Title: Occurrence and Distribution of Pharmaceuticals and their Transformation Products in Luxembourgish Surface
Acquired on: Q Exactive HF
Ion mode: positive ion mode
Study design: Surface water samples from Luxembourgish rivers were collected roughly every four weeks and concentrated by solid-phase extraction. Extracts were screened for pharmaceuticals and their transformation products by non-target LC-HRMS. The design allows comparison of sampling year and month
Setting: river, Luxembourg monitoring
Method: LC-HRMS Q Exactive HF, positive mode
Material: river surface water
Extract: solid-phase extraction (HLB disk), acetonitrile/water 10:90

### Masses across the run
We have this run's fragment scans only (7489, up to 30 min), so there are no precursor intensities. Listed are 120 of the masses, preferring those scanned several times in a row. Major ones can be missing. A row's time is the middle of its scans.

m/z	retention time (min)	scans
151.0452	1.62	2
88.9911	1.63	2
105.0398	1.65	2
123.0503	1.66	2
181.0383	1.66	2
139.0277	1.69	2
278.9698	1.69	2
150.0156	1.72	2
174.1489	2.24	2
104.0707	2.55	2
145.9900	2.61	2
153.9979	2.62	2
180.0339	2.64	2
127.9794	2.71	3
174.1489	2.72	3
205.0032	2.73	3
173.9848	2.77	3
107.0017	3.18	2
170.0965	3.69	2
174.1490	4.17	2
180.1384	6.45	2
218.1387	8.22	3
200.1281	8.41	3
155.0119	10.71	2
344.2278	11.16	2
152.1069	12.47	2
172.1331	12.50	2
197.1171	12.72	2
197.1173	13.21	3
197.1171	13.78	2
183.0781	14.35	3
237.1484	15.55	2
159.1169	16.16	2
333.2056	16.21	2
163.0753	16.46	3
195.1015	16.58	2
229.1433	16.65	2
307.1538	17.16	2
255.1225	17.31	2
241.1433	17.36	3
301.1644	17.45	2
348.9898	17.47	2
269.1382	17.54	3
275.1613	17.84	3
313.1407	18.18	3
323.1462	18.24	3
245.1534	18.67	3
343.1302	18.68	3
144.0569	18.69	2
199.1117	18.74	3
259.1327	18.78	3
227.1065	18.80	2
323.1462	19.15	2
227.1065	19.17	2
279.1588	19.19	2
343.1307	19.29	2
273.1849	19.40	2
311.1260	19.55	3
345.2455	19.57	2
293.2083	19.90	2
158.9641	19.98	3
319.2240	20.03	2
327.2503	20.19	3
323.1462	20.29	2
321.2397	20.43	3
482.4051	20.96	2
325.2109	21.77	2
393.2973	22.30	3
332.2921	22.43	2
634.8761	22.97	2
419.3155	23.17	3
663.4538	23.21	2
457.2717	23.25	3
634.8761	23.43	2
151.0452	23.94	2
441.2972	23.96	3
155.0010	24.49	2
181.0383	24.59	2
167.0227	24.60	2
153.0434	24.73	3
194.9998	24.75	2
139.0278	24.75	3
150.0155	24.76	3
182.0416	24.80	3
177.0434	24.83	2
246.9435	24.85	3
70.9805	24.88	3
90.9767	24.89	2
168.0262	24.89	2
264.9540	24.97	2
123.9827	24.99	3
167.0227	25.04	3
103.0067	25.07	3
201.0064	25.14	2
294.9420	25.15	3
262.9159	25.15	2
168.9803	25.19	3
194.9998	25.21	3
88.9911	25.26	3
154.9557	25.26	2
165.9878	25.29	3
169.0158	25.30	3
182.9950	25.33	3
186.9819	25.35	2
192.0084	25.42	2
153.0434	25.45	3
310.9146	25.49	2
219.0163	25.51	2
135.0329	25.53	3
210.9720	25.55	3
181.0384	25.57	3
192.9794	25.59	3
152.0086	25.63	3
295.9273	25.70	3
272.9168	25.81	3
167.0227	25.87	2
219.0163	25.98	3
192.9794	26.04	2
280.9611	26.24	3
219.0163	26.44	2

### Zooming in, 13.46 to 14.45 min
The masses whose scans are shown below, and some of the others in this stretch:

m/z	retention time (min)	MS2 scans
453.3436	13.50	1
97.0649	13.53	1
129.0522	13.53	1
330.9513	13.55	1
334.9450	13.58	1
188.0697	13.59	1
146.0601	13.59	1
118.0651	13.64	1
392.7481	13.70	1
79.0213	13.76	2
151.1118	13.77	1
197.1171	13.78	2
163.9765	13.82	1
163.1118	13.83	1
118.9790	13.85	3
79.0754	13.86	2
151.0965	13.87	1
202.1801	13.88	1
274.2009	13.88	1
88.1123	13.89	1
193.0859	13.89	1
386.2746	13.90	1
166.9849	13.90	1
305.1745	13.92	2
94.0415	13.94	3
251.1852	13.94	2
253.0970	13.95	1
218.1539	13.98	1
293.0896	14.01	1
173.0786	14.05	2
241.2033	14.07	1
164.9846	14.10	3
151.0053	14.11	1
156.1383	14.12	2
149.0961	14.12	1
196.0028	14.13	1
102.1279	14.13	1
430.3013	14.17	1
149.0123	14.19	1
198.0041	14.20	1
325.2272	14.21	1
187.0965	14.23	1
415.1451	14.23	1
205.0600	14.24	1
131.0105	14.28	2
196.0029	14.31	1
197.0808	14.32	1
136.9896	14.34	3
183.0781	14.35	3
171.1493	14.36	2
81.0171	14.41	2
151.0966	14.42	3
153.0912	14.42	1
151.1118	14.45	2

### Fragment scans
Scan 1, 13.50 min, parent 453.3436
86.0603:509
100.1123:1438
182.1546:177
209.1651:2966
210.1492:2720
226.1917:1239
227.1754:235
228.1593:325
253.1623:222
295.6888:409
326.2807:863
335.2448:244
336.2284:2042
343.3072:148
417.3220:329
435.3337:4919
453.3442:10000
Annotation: Composition C24H45N4O4+; not identified further. Likely class: Lactams.
Annotated peaks:
453.3442 = C24H45N4O4+ precursor
435.3337 = C24H43N4O3+
417.3220 = C24H41N4O2+
336.2284 = C18H30N3O3+
335.2448 = C18H31N4O2+
326.2807 = C18H36N3O2+
228.1593 = C12H22NO3+
227.1754 = C12H23N2O2+
226.1917 = C12H24N3O+
210.1492 = C12H20NO2+
209.1651 = C12H21N2O+
100.1123 = C6H14N+
86.0603 = C4H8NO+

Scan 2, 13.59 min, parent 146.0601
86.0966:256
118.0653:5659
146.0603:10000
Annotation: Composition C9H8NO+; not identified further.
Annotated peaks:
146.0603 = C9H8NO+ precursor
118.0653 = C8H8N+

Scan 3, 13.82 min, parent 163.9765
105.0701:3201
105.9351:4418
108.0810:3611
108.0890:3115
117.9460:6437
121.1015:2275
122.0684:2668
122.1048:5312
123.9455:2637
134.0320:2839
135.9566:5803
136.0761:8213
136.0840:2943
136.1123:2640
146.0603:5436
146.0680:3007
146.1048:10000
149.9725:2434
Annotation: Likely inorganic or metal-containing ion. A better scan would help confirm this.

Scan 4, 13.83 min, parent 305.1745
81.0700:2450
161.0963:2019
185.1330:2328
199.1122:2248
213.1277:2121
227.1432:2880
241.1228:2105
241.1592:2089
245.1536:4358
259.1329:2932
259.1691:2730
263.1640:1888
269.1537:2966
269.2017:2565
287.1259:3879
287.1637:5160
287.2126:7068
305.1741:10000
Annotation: Composition C18H25O4+; not identified further.
Annotated peaks:
305.1741 = C18H25O4+ precursor
287.1637 = C18H23O3+
269.1537 = C18H21O2+
263.1640 = C16H23O3+
259.1691 = C17H23O2+
259.1329 = C16H19O3+
245.1536 = C16H21O2+
241.1592 = C17H21O+
241.1228 = C16H17O2+
227.1432 = C16H19O+
213.1277 = C15H17O+
199.1122 = C14H15O+
185.1330 = C14H17+
161.0963 = C11H13O+
81.0700 = C6H9+

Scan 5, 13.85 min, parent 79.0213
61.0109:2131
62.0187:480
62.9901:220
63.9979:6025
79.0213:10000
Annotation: Best structure, with high confidence: Dimethyl sulfoxide, C[S+](C)[O-] (C2H6OS, [M+H]+).
Annotated peaks:
79.0213 = C2H7OS+ precursor
61.0109 = C2H5S+
Candidates for C2H6OS [M+H]+, with the chance of each:
Dimethyl sulfoxide, C[S+](C)[O-] (90%)
not listed (10%)

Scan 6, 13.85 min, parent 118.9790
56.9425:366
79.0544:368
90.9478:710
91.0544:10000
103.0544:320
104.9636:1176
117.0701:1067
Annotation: Unassigned.

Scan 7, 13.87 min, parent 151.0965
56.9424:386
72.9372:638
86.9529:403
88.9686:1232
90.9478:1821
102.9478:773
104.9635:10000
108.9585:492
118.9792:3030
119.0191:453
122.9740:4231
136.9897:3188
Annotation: C6H15O4+; most likely C6H14O4 as [M+H]+. No structure assigned. Much of the strong signal is not assigned to this ion.

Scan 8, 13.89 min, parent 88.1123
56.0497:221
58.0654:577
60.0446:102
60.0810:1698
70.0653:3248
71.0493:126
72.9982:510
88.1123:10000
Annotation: C5H14N+; most likely C5H13N as [M+H]+. No structure assigned.

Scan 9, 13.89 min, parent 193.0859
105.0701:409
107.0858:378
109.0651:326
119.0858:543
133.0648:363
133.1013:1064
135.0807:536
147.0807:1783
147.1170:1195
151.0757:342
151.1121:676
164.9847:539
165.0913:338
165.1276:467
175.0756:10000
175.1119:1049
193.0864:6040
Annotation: Composition C11H13O3+; not identified further.
Annotated peaks:
193.0864 = C11H13O3+ precursor
175.0756 = C11H11O2+
147.0807 = C10H11O+
135.0807 = C9H11O+
119.0858 = C9H11+
105.0701 = C8H9+

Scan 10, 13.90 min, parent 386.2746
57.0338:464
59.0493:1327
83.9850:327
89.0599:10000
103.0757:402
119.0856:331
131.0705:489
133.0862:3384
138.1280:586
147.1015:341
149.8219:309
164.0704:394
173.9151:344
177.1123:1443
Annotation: C17H40NO8+; most likely C17H36O8 as [M+NH4]+. No structure assigned. Likely class: Organooxygen compounds.
Annotated peaks:
177.1123 = C8H17O4+
133.0862 = C6H13O3+
131.0705 = C6H11O3+
103.0757 = C5H11O2+
89.0599 = C4H9O2+
59.0493 = C3H7O+
57.0338 = C3H5O+
Candidates for C17H36O8 [M+NH4]+, with the chance of each:
CC(O)COC(C)COC(C)COCCOCCOCCOCCO (in silico) (7%)
CC(CO)OCC(C)OCC(C)OCCOCCOCCOCCO (in silico) (6%)
not listed (87%)

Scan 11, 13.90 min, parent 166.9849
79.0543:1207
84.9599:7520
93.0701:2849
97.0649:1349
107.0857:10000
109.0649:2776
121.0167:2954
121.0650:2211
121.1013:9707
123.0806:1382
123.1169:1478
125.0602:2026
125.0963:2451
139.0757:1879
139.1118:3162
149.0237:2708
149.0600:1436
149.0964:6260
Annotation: Unknown.

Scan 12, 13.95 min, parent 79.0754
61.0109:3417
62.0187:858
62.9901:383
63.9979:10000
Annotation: Ion formula probably C3H11O2+. Another ion of the same compound would help confirm this.

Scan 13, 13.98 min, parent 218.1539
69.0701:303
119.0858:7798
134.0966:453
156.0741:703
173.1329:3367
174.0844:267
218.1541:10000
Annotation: Composition C14H20NO+; not identified further.
Annotated peaks:
218.1541 = C14H20NO+ precursor
173.1329 = C13H17+
134.0966 = C9H12N+
119.0858 = C9H11+

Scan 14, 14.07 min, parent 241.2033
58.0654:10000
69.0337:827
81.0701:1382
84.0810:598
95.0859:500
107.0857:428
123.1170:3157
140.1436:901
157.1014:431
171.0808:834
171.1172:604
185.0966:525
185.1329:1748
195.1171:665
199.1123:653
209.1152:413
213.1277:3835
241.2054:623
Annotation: Small ions: 140.1436 C9H18N+, 84.0810 C5H10N+, 58.0654 C3H8N+.

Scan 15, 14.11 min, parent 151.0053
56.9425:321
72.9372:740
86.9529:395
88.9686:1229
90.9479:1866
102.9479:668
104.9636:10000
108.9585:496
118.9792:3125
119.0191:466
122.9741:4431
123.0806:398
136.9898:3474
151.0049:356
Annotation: Likely inorganic or metal-containing ion.

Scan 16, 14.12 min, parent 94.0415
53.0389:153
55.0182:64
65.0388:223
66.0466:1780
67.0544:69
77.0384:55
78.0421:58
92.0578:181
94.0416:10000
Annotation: Neutral losses: CO to 66.0466. Small ions: 65.0388 C5H5+, 53.0389 C4H5+.

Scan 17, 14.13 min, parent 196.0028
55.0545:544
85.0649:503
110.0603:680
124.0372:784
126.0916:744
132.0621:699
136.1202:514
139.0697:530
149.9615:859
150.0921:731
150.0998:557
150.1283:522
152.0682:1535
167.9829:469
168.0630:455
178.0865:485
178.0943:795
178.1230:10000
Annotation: Likely iron adduct ion: FeC4H12O5+. A better scan would help confirm this.

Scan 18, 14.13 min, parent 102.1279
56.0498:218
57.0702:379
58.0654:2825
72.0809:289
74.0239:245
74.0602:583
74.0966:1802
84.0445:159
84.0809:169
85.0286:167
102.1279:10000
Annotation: Tentatively Triethylamine, CCN(CC)CC (C6H15N, [M+H]+). Likely class: Organonitrogen compounds.
Annotated peaks:
102.1279 = C6H16N+ precursor
74.0966 = C4H12N+
72.0809 = C4H10N+
58.0654 = C3H8N+
57.0702 = C4H9+
Candidates for C6H15N [M+H]+, with the chance of each:
Triethylamine, CCN(CC)CC (55%)
not listed (45%)

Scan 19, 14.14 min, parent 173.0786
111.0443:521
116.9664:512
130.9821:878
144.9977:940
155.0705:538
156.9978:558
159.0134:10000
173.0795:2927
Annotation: Ion formula probably C6H14NaO4+. Another ion of the same compound would help confirm this. Much of the strong signal is not assigned to this ion.

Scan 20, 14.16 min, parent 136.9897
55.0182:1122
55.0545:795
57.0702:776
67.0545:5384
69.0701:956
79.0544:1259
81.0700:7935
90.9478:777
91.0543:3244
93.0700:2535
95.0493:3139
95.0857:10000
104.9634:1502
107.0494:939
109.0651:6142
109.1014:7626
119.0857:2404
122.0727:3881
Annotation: Likely iron adduct ion: FeC2H9O3+. A better scan would help confirm this.

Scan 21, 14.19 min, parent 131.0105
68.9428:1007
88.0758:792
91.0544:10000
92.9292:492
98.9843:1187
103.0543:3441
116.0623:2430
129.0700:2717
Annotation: Neutral losses: CH4O to 98.9843.

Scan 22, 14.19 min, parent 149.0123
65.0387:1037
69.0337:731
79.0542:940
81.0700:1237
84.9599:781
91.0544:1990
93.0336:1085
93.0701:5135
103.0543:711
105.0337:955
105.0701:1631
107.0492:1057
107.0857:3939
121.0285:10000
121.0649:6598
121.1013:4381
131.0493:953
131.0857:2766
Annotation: Small ions: 69.0337 C4H5O+.

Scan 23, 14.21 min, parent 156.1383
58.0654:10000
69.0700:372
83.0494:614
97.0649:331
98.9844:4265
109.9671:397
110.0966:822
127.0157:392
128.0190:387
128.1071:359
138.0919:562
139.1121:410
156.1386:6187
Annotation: Tentatively Triacetonamine, CC1(C)CC(=O)CC(C)(C)N1 (C9H17NO, [M+H]+). Likely class: Piperidines.
Annotated peaks:
156.1386 = C9H18NO+ precursor
139.1121 = C9H15O+
110.0966 = C7H12N+
83.0494 = C5H7O+
58.0654 = C3H8N+
Candidates, with the chance of each:
Triacetonamine, CC1(C)CC(=O)CC(C)(C)N1 as [M+H]+ (61%)
1,1,2,5-tetramethylpiperidin-1-ium-4-one, CC1C[N+](C)(C)C(C)CC1=O as [M]+ (7%)
1,1,3,5-tetramethylpiperidin-1-ium-4-one, CC1C[N+](C)(C)CC(C)C1=O as [M]+ (4%)
not listed (28%)

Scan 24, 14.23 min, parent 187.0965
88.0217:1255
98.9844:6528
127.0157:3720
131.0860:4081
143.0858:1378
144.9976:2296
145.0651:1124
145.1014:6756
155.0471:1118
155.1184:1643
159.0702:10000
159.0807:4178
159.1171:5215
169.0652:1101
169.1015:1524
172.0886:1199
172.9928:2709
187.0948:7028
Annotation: Ion formula probably C9H15O4+. Another ion of the same compound would help confirm this.

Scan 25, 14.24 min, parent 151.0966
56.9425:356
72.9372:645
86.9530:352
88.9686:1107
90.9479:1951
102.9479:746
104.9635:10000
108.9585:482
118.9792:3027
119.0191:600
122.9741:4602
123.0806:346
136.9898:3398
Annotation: C6H15O4+; most likely C6H14O4 as [M+H]+. No structure assigned. Much of the strong signal is not assigned to this ion.

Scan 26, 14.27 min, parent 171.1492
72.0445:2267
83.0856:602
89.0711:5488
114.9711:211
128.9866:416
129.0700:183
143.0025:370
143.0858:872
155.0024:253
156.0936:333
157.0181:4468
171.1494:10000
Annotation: Tentatively 3-Cyclohexyl-1,1-dimethylurea, CN(C)C(=O)NC1CCCCC1 (C9H18N2O, [M+H]+).
Annotated peaks:
171.1494 = C9H19N2O+ precursor
89.0711 = C3H9N2O+
83.0856 = C6H11+
72.0445 = C3H6NO+
Candidates for C9H18N2O [M+H]+, with the chance of each:
3-Cyclohexyl-1,1-dimethylurea, CN(C)C(=O)NC1CCCCC1 (52%)
not listed (48%)

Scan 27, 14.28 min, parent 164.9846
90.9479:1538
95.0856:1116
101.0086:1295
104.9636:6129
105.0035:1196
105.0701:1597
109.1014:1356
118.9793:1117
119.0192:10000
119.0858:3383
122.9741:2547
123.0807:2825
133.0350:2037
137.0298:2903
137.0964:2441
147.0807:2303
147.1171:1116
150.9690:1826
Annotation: Likely iron adduct ion: FeC3H9O4+. A better scan would help confirm this.

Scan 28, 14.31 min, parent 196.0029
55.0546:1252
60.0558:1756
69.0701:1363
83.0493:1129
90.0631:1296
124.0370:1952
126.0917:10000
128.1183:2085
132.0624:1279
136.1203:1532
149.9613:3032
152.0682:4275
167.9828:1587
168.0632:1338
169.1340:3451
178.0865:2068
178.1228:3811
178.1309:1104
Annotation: Likely iron adduct ion: FeC4H12O5+. A better scan would help confirm this.

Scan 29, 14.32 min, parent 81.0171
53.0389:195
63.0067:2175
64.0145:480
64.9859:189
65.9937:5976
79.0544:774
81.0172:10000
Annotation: Neutral losses: H2O to 63.0067.

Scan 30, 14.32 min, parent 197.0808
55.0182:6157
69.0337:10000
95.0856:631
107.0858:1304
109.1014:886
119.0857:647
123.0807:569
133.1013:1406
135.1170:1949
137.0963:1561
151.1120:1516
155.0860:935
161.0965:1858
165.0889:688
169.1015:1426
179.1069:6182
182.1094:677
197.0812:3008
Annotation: Composition C10H13O4+; not identified further.
Annotated peaks:
197.0812 = C10H13O4+ precursor
123.0807 = C8H11O+
119.0857 = C9H11+
109.1014 = C8H13+
107.0858 = C8H11+
95.0856 = C7H11+
69.0337 = C4H5O+
55.0182 = C3H3O+
Candidates for C10H12O4 [M+H]+, with the chance of each:
Cantharidin, CC12C(=O)OC(=O)C1(C)C1CCC2O1 (23%)
2-[(E)-but-2-enoyl]oxyethenyl (E)-but-2-enoate, CC=CC(=O)OC=COC(=O)C=CC (5%)
not listed (72%)

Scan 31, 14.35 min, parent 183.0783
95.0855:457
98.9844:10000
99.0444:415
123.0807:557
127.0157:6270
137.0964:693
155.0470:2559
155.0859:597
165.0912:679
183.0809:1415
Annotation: Best structure, with high confidence: Triethyl phosphate, CCOP(=O)(OCC)OCC (C6H15O4P, [M+H]+). Likely class: Organic phosphoric acids and derivatives.
Annotated peaks:
155.0470 = C4H12O4P+
127.0157 = C2H8O4P+
98.9844 = H4O4P+
Candidates for C6H15O4P [M+H]+, with the chance of each:
Triethyl phosphate, CCOP(=O)(OCC)OCC (95%)
not listed (5%)

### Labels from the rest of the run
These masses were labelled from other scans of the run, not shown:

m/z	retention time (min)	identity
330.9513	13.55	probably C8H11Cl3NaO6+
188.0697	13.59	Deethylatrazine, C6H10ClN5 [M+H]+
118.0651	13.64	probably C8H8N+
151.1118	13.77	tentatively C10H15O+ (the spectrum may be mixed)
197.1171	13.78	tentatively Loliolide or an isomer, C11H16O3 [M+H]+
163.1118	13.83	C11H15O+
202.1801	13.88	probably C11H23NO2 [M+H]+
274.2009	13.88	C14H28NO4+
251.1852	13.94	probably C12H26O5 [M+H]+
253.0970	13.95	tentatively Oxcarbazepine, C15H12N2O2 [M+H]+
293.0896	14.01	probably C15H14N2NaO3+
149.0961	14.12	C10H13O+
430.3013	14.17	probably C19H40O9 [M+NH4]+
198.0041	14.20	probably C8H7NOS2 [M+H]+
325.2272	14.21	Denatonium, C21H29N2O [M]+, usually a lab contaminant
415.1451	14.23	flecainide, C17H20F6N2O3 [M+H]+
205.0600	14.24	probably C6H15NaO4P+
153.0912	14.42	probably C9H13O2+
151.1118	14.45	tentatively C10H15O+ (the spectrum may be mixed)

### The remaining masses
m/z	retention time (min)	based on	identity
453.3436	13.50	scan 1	C24H45N4O4+
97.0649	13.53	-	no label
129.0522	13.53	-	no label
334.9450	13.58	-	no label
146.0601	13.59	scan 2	C9H8NO+
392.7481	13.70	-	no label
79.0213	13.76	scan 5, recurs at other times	Dimethyl sulfoxide, C2H6OS [M+H]+, usually a lab contaminant (perhaps background, or a peak's tail)
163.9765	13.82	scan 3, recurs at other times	probably an inorganic or metal-containing ion (perhaps background, or a peak's tail)
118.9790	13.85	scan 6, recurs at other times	no label (perhaps background, or a peak's tail)
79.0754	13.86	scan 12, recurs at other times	tentatively C3H11O2+ (perhaps background, or a peak's tail)
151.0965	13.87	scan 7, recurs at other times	probably C6H14O4 [M+H]+ (the spectrum may be mixed) (perhaps background, or a peak's tail)
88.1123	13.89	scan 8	probably C5H13N [M+H]+
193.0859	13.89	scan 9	C11H13O3+
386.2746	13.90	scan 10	probably C17H36O8 [M+NH4]+
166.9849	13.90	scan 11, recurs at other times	no label (perhaps background, or a peak's tail)
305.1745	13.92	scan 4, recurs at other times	C18H25O4+ (perhaps background, or a peak's tail)
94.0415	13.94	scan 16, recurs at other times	no label (perhaps background, or a peak's tail)
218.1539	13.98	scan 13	C14H20NO+
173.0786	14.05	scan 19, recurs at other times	tentatively C6H14NaO4+ (the spectrum may be mixed) (perhaps background, or a peak's tail)
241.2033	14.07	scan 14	no label
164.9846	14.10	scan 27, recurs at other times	probably an iron adduct ion (perhaps background, or a peak's tail)
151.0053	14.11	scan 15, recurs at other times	probably an inorganic or metal-containing ion (perhaps background, or a peak's tail)
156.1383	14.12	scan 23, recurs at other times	tentatively Triacetonamine, C9H17NO [M+H]+, usually a lab contaminant (perhaps background, or a peak's tail)
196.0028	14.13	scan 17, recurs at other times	probably an iron adduct ion (perhaps background, or a peak's tail)
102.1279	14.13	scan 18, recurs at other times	tentatively Triethylamine, C6H15N [M+H]+, usually a lab contaminant (perhaps background, or a peak's tail)
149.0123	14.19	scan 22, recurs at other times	no label (perhaps background, or a peak's tail)
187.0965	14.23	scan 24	tentatively C9H15O4+
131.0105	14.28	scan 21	no label
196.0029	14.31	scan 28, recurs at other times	probably an iron adduct ion (perhaps background, or a peak's tail)
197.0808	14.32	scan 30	C10H13O4+
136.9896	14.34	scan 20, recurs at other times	probably an iron adduct ion (perhaps background, or a peak's tail)
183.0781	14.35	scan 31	Triethyl phosphate, C6H15O4P [M+H]+, usually a lab contaminant
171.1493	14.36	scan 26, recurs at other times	tentatively 3-Cyclohexyl-1,1-dimethylurea, C9H18N2O [M+H]+ (perhaps background, or a peak's tail)
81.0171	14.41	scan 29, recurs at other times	no label (perhaps background, or a peak's tail)
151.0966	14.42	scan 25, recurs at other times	probably C6H14O4 [M+H]+ (the spectrum may be mixed) (perhaps background, or a peak's tail)